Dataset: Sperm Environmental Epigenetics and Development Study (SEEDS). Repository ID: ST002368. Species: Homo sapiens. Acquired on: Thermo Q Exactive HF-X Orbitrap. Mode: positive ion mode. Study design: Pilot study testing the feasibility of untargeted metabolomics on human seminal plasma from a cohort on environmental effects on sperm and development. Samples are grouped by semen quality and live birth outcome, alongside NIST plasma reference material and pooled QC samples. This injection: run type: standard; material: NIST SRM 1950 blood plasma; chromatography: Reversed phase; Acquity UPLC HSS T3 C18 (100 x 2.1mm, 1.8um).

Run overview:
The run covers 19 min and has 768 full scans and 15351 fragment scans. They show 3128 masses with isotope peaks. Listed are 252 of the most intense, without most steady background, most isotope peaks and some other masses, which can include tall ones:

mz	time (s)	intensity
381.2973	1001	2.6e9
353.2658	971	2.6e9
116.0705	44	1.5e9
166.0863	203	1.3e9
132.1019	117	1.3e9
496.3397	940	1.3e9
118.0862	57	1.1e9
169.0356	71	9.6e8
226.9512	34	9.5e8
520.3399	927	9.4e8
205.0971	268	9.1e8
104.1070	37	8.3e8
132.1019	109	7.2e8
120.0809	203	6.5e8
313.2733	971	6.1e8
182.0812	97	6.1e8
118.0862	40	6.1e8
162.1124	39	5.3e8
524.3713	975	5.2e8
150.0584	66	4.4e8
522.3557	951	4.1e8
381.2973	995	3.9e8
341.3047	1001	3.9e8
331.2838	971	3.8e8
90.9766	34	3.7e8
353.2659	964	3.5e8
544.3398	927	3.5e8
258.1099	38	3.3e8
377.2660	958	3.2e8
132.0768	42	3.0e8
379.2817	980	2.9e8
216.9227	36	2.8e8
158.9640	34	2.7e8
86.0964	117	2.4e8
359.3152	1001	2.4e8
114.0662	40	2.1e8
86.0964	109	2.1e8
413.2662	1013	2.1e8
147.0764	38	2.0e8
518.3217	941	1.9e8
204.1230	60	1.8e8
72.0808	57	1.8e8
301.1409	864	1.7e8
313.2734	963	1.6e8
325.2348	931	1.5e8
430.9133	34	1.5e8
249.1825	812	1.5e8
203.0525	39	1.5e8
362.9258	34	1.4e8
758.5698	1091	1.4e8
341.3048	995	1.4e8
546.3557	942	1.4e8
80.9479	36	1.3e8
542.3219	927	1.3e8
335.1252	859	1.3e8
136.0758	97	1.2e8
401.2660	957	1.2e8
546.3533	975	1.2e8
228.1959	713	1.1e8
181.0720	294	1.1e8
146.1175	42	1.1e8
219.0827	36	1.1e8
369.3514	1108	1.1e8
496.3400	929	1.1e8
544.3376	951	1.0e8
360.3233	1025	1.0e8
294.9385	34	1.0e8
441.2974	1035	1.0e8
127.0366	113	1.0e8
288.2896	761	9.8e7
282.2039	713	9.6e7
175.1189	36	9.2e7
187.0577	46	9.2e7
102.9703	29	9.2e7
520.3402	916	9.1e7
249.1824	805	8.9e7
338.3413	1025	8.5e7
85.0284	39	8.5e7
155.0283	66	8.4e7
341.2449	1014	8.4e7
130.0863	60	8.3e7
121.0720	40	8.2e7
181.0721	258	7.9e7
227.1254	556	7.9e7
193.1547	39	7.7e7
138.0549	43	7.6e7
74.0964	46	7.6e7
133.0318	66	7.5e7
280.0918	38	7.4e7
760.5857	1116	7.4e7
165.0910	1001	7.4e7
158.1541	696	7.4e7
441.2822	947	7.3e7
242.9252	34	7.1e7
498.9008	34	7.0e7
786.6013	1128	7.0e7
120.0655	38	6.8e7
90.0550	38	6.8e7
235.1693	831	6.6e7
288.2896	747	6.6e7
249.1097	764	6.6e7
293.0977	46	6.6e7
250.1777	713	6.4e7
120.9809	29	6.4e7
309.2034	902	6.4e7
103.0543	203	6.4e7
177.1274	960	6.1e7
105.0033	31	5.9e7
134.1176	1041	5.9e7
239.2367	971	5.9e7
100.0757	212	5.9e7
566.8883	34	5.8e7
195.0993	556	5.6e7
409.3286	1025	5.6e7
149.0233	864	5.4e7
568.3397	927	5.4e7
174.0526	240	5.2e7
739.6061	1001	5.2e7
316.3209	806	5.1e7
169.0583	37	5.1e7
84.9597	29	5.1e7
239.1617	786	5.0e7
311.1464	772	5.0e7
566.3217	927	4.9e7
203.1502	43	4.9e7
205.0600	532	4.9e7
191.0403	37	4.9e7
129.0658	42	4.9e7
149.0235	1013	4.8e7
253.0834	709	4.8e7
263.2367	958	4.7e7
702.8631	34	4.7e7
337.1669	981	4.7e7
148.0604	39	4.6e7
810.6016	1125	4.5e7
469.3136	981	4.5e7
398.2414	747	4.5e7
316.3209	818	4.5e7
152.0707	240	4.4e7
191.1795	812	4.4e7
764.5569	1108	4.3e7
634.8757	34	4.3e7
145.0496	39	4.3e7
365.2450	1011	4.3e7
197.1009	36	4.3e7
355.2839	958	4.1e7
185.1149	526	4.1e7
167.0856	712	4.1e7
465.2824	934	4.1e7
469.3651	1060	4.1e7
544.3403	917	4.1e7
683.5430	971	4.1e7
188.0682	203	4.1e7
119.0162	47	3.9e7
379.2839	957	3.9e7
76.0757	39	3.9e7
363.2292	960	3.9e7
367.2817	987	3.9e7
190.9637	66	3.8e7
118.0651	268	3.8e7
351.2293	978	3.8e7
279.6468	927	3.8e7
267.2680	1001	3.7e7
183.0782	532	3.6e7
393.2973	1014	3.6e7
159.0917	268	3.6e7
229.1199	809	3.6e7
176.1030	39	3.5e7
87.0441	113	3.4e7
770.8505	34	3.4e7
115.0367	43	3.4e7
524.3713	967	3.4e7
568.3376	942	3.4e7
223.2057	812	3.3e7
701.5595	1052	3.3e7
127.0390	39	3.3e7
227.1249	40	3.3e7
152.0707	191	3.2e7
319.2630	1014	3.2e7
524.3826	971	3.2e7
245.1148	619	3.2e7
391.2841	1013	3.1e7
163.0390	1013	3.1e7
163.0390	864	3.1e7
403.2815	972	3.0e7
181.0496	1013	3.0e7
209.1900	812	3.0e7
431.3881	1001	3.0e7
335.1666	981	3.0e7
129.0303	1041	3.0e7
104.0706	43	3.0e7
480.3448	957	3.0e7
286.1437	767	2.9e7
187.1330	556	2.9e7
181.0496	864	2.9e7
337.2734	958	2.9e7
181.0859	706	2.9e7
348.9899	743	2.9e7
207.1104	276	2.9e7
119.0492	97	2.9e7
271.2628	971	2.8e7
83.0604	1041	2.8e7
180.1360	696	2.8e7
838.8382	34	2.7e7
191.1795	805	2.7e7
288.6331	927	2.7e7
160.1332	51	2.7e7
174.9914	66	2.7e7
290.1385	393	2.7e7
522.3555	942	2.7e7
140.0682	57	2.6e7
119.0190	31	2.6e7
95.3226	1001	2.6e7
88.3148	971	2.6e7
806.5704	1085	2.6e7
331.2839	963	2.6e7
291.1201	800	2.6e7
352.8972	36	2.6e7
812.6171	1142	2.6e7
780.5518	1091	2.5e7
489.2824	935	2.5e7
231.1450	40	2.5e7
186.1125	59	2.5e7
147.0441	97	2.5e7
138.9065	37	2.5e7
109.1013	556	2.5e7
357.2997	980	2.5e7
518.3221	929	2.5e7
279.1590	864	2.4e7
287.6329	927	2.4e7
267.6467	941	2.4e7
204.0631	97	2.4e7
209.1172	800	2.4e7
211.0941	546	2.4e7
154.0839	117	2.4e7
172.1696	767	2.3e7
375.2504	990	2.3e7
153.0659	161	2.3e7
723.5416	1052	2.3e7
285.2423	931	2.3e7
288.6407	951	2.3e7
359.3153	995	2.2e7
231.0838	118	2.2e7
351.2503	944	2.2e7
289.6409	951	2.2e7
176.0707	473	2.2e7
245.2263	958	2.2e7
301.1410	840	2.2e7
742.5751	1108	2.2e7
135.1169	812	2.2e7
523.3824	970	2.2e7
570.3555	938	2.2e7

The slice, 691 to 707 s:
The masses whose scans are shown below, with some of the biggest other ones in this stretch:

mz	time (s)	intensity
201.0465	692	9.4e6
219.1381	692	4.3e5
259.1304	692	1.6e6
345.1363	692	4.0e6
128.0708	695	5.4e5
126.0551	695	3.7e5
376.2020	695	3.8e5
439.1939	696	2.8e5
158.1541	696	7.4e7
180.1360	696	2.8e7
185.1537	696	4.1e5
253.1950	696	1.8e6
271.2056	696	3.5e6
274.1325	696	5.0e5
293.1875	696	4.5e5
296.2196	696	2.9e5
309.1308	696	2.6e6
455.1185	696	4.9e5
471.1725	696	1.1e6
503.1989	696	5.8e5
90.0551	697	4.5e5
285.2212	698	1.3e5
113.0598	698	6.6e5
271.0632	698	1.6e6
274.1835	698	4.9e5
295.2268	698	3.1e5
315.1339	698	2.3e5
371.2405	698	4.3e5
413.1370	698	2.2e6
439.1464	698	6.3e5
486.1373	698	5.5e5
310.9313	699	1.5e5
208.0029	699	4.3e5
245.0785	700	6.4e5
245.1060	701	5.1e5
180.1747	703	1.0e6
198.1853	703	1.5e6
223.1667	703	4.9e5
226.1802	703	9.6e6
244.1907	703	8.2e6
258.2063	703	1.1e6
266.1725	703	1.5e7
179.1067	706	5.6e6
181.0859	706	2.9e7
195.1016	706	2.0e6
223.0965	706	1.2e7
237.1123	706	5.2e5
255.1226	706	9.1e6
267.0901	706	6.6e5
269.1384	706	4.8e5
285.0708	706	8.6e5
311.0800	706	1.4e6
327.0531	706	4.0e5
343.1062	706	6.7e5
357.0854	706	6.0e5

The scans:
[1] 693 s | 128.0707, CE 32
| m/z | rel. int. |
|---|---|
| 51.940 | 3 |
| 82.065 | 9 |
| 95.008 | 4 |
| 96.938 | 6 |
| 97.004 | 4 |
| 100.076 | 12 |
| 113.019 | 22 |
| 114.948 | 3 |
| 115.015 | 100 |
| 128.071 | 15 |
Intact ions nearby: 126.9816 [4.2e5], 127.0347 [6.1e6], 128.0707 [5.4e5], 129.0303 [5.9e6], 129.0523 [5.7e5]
Ion formula C6H10NO2+; adduct and structure open. This scan alone may not settle the call. Much of the strong signal is not assigned to this ion. The spectrum may be mixed.

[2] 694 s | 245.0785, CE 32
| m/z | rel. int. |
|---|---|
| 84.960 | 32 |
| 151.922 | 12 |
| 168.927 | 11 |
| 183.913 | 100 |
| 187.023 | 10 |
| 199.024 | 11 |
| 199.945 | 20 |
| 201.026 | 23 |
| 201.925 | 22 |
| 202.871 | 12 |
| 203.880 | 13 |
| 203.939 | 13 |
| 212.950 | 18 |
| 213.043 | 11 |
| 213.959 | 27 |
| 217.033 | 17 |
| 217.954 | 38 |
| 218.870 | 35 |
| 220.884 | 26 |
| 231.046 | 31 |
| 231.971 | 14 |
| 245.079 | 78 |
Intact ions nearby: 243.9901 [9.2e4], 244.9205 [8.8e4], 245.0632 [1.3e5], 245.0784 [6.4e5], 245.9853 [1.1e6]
Ion formula C12H14NaO4+; adduct and structure open. This ion alone may not settle the call. Much of the strong signal is not assigned to this ion.

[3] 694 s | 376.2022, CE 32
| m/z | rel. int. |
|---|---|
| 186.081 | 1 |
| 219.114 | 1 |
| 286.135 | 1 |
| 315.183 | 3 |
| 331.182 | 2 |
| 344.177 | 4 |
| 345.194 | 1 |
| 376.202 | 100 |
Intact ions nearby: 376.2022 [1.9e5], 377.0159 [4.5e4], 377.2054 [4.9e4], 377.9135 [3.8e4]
Mass differences fit CH4O to 344.177, CH3NO to 331.182. No formula scored well. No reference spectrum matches.

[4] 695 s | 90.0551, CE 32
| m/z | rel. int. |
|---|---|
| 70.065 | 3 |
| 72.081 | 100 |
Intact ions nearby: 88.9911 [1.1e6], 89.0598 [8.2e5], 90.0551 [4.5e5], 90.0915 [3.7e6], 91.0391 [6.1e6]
Best ion formula, uncertain: C3H8NO2+. Much of the strong signal is not assigned to this ion. The spectrum may be mixed.

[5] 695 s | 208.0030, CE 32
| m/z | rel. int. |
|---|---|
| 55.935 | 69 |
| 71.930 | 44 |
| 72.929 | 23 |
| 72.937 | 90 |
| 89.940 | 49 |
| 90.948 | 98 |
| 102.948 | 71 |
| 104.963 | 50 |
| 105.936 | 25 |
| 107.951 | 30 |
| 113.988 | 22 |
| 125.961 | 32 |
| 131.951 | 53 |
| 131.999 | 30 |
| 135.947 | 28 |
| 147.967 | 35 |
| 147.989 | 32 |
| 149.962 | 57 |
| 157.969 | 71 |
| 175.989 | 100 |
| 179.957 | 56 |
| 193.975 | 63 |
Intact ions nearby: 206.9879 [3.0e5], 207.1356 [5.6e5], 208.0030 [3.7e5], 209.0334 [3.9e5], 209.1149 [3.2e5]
Likely inorganic or metal-containing ion. Estimated probability 0.80. The spectrum may be mixed.

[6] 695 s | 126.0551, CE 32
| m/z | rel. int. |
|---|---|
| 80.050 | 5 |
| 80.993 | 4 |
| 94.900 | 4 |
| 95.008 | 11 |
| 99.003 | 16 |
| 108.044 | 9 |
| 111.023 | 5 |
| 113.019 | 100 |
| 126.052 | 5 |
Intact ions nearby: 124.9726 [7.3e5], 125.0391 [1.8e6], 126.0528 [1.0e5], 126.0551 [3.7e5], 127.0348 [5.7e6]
Best ion formula, uncertain: C6H8NO2+. Much of the strong signal is not assigned to this ion. The spectrum may be mixed.

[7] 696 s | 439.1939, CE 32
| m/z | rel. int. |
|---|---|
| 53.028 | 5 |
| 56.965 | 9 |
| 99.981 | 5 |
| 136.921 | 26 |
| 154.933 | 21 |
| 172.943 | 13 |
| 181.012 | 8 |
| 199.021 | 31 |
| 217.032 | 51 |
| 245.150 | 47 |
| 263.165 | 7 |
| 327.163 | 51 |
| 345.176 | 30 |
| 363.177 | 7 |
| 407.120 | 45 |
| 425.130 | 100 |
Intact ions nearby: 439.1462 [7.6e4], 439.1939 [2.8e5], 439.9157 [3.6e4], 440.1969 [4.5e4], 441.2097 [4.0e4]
Best ion formula, uncertain: C20H32NaO9+. This spectrum alone may not be enough to confirm it. Much of the strong signal is not assigned to this ion.

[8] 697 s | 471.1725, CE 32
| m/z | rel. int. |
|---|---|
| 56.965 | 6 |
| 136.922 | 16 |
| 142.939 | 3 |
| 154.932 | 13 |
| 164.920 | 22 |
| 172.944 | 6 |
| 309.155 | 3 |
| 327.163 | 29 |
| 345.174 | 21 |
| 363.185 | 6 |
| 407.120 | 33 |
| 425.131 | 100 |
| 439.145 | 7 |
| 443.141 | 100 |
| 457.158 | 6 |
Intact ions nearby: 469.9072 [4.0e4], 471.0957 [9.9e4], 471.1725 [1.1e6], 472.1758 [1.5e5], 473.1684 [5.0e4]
Mass differences fit C2H4 to 443.141, C2H6O to 425.131. No formula scored well. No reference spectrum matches.

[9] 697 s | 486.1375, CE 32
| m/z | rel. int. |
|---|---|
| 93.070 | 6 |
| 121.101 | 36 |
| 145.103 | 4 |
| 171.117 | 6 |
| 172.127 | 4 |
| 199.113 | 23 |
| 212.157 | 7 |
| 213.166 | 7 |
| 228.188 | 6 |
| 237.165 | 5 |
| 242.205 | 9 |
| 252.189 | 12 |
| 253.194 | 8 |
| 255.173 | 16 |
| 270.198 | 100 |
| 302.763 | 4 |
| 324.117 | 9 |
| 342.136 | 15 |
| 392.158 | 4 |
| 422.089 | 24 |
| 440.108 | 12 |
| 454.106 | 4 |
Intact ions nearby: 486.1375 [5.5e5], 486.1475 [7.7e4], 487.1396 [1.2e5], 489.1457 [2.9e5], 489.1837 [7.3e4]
Low-mass fragments fit 171.117 C13H15+, 121.101 C9H13+, 93.070 C7H9+. No formula scored well. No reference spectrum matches.

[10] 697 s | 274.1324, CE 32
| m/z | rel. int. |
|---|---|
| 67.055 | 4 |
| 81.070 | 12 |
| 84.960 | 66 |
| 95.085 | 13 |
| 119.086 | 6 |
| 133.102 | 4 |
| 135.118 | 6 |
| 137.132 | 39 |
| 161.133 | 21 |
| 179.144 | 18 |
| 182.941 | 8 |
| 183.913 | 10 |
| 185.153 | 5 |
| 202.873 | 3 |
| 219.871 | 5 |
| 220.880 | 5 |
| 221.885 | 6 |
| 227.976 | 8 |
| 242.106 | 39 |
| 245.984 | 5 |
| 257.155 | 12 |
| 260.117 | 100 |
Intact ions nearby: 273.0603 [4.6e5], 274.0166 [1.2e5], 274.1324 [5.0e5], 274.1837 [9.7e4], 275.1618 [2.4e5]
Mass differences fit CH4O to 242.106. Low-mass fragments fit 137.132 C10H17+, 119.086 C9H11+, 95.085 C7H11+, 81.070 C6H9+. No formula scored well. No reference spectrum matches.

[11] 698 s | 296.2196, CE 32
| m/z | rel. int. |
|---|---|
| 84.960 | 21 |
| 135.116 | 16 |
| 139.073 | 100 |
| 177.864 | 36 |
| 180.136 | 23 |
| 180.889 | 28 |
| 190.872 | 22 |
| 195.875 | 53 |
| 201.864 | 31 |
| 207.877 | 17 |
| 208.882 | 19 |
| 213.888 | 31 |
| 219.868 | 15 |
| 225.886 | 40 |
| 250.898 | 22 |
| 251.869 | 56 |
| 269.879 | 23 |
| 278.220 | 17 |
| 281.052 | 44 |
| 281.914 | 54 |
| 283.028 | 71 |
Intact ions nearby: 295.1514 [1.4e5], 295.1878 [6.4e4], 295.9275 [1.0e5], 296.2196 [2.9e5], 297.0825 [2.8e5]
Likely inorganic or metal-containing ion. This scan alone may not settle the call. Estimated probability 0.78.

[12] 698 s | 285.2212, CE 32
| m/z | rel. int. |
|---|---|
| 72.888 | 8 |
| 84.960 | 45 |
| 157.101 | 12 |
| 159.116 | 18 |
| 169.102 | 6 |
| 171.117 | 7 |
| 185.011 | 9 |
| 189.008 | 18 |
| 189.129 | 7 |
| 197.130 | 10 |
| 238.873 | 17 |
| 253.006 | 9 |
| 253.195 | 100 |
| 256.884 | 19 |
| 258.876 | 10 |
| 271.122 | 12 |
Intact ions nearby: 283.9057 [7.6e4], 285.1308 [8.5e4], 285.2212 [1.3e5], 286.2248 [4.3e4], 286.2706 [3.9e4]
Best ion formula, uncertain: C20H29O+. Estimated probability 0.51.
Fragment ions: 157.101 = C12H13+ | 159.116 = C12H15+ | 171.117 = C13H15+ | 253.195 = C19H25+ (CH4O lost)
Chance of each structure: COC1CCC2(C)C(=CCC3C4CCC(=O)C4(C)CCC32)C1 as [M+H-H2O]+, p=0.14 | COC1CC2C3CCC(=O)C3(C)CCC2C2(C)CCC3CC312 as [M+H-H2O]+, p=0.09 | COC1CCC2C3C=CC4=CCC=CC4(C)C3CCC12C as [M+H]+, p=0.05 | COC1C=C2CC(O)CCC2(C)C2CCC3(C)C(O)CCC3C12 as [M+H-2H2O]+, p=0.04 | COC1CC2C3CCC(=O)C3(C)CCC2C2(C)CCCC=C12 as [M+H-H2O]+, p=0.03 | something else, p=0.65

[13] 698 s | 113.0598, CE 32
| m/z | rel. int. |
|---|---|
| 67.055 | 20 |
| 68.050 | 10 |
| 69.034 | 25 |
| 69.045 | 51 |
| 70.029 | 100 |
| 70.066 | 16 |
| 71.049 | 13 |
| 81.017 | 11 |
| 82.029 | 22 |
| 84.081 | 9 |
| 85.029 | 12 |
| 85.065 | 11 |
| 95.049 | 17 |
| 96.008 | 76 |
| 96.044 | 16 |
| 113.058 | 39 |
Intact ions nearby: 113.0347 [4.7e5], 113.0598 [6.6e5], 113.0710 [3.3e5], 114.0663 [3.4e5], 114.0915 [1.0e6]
Low-mass fragments fit 95.049 C6H7O+, 85.065 C5H9O+, 82.029 C4H4NO+, 71.049 C4H7O+, 70.029 C3H4NO+, 69.045 C3H5N2+, 69.034 C4H5O+, 68.050 C4H6N+, 67.055 C5H7+. No formula scored well. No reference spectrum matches. The spectrum may be mixed.

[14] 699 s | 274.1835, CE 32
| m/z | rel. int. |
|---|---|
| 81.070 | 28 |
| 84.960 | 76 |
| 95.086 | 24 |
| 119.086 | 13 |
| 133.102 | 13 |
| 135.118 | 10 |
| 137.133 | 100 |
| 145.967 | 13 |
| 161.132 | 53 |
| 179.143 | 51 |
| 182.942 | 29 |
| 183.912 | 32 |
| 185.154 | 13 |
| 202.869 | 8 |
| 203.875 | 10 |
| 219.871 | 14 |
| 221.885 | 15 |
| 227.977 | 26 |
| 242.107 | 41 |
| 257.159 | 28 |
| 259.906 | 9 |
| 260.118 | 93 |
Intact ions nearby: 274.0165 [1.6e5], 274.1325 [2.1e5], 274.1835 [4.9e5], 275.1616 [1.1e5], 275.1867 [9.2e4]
Low-mass fragments fit 137.133 C10H17+, 95.086 C7H11+, 81.070 C6H9+. No formula scored well. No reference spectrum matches.

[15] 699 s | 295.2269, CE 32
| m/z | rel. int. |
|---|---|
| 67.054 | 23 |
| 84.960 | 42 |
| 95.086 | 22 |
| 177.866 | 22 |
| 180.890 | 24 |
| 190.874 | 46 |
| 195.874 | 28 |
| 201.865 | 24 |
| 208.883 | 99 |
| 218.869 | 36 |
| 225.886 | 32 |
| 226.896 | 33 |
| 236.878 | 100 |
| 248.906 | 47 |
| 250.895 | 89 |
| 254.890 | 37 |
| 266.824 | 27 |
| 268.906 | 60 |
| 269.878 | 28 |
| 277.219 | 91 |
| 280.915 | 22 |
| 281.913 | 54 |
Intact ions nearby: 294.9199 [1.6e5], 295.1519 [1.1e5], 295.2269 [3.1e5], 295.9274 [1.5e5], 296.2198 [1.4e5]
Low-mass fragments fit 95.086 C7H11+, 67.054 C5H7+. No formula scored well. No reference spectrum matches. The spectrum may be mixed.

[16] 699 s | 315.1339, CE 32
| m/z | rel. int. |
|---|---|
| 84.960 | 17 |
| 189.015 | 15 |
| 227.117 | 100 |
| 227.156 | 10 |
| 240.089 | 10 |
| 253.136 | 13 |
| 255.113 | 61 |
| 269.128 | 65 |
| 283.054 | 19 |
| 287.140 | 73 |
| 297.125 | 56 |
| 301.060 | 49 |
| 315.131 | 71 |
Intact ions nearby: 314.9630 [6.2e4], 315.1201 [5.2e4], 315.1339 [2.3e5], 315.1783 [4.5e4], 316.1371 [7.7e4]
Mass differences fit CO to 287.140, CH2O2 to 269.128, C2H4O2 to 255.113. No formula scored well. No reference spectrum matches.

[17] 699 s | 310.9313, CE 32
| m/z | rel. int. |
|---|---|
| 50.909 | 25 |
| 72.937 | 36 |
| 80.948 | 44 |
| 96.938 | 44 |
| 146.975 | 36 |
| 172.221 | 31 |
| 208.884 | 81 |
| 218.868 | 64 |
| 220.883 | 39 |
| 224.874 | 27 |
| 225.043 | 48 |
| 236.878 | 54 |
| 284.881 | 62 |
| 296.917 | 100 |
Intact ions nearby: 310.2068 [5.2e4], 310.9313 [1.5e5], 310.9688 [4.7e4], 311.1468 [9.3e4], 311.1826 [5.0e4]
Likely inorganic or metal-containing ion. Estimated probability 0.65. The spectrum may be mixed.

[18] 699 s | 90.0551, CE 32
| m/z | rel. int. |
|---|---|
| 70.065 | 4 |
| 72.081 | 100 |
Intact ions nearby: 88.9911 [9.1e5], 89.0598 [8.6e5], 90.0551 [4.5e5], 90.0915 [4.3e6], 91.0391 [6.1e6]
Best ion formula, uncertain: C3H8NO2+. Much of the strong signal is not assigned to this ion. The spectrum may be mixed.

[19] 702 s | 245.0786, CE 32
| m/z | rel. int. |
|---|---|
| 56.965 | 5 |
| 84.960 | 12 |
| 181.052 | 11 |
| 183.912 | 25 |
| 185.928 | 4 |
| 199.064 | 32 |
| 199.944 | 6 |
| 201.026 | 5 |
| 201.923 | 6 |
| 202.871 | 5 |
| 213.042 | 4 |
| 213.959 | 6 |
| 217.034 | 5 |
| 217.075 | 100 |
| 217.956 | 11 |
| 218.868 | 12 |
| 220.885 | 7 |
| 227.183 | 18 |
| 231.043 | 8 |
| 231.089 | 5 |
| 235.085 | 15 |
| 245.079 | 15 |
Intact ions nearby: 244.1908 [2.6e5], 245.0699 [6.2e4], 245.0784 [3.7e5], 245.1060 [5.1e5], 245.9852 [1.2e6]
Best ion formula, uncertain: C12H14NaO4+. This ion alone may not settle the call. Much of the strong signal is not assigned to this ion. The spectrum may be mixed.

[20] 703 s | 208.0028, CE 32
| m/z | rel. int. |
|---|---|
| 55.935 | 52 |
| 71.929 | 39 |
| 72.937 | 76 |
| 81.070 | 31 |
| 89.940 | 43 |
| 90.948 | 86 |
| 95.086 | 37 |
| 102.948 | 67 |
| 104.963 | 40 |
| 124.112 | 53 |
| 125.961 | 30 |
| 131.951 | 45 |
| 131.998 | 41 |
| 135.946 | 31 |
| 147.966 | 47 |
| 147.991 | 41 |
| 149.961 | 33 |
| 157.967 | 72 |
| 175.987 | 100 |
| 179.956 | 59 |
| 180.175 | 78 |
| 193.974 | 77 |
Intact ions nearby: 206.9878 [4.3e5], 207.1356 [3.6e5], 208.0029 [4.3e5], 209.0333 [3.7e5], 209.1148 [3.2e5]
Likely inorganic or metal-containing ion. Estimated probability 0.65. The spectrum may be mixed.

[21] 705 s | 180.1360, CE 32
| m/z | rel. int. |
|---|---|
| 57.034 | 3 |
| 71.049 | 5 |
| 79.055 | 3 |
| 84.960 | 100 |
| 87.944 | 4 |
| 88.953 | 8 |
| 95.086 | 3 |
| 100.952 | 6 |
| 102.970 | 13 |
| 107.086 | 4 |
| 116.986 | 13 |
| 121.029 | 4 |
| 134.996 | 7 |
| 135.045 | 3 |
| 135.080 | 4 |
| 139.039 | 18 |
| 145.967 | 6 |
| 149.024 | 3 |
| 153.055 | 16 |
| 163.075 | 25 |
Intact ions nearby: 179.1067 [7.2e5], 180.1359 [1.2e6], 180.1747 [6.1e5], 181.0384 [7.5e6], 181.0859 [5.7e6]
Low-mass fragments fit 71.049 C4H7O+. No formula scored well. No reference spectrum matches. The spectrum may be mixed.

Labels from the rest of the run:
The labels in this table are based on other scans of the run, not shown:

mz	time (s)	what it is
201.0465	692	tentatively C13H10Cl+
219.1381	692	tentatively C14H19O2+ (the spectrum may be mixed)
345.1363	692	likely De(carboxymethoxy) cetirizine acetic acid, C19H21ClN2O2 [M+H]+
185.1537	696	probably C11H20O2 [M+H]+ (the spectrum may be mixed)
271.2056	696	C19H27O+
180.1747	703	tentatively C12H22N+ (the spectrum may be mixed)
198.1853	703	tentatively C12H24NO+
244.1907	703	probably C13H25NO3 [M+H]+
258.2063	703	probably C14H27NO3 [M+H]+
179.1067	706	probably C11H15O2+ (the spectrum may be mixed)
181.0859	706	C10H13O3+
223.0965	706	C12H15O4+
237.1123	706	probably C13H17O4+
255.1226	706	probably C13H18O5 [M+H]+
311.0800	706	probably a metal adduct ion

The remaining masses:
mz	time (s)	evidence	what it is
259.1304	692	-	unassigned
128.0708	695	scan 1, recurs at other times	probably C6H10NO2+ (the spectrum may be mixed) (perhaps background, or a peak's tail)
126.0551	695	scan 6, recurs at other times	tentatively C6H8NO2+ (the spectrum may be mixed) (perhaps background, or a peak's tail)
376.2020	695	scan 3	unassigned
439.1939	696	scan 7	tentatively C20H32NaO9+ (the spectrum may be mixed)
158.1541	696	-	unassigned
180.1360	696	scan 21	unassigned
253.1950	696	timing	probably [M+H-H2O]+ of the molecule that gives 271.2056 (C19H26O)
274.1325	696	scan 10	unassigned
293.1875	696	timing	probably [M+Na]+ of the molecule that gives 271.2056 (C19H26O)
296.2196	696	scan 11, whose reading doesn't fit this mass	unassigned
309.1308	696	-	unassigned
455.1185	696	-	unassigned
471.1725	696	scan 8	unassigned
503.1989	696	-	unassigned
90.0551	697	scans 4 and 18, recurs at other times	tentatively C3H8NO2+ (the spectrum may be mixed) (perhaps background, or a peak's tail)
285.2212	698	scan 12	tentatively C20H29O+
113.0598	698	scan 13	unassigned
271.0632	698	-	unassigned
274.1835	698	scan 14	unassigned
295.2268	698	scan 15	unassigned
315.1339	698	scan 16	unassigned
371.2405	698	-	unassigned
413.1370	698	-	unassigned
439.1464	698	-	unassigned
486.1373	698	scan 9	unassigned
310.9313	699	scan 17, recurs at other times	probably an inorganic or metal-containing ion (perhaps background, or a peak's tail)
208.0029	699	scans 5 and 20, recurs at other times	probably an inorganic or metal-containing ion (perhaps background, or a peak's tail)
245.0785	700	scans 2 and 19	probably C12H14NaO4+ (the spectrum may be mixed)
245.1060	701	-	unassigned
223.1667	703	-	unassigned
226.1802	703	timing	probably [M+H-H2O]+ of the molecule that gives 244.1907 (C13H25NO3)
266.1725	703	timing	probably [M+Na]+ of the molecule that gives 244.1907 (C13H25NO3)
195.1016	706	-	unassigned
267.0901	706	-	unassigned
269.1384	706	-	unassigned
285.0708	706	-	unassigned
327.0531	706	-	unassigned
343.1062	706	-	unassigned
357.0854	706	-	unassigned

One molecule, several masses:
- At 696 s, 3 masses probably come from one molecule, C19H26O: 271.2056 [M+H]+, 293.1875 [M+Na]+ and 253.1950 [M+H-H2O]+.
- At 703 s, 3 masses probably come from one molecule, C13H25NO3: 244.1907 [M+H]+, 266.1725 [M+Na]+ and 226.1802 [M+H-H2O]+.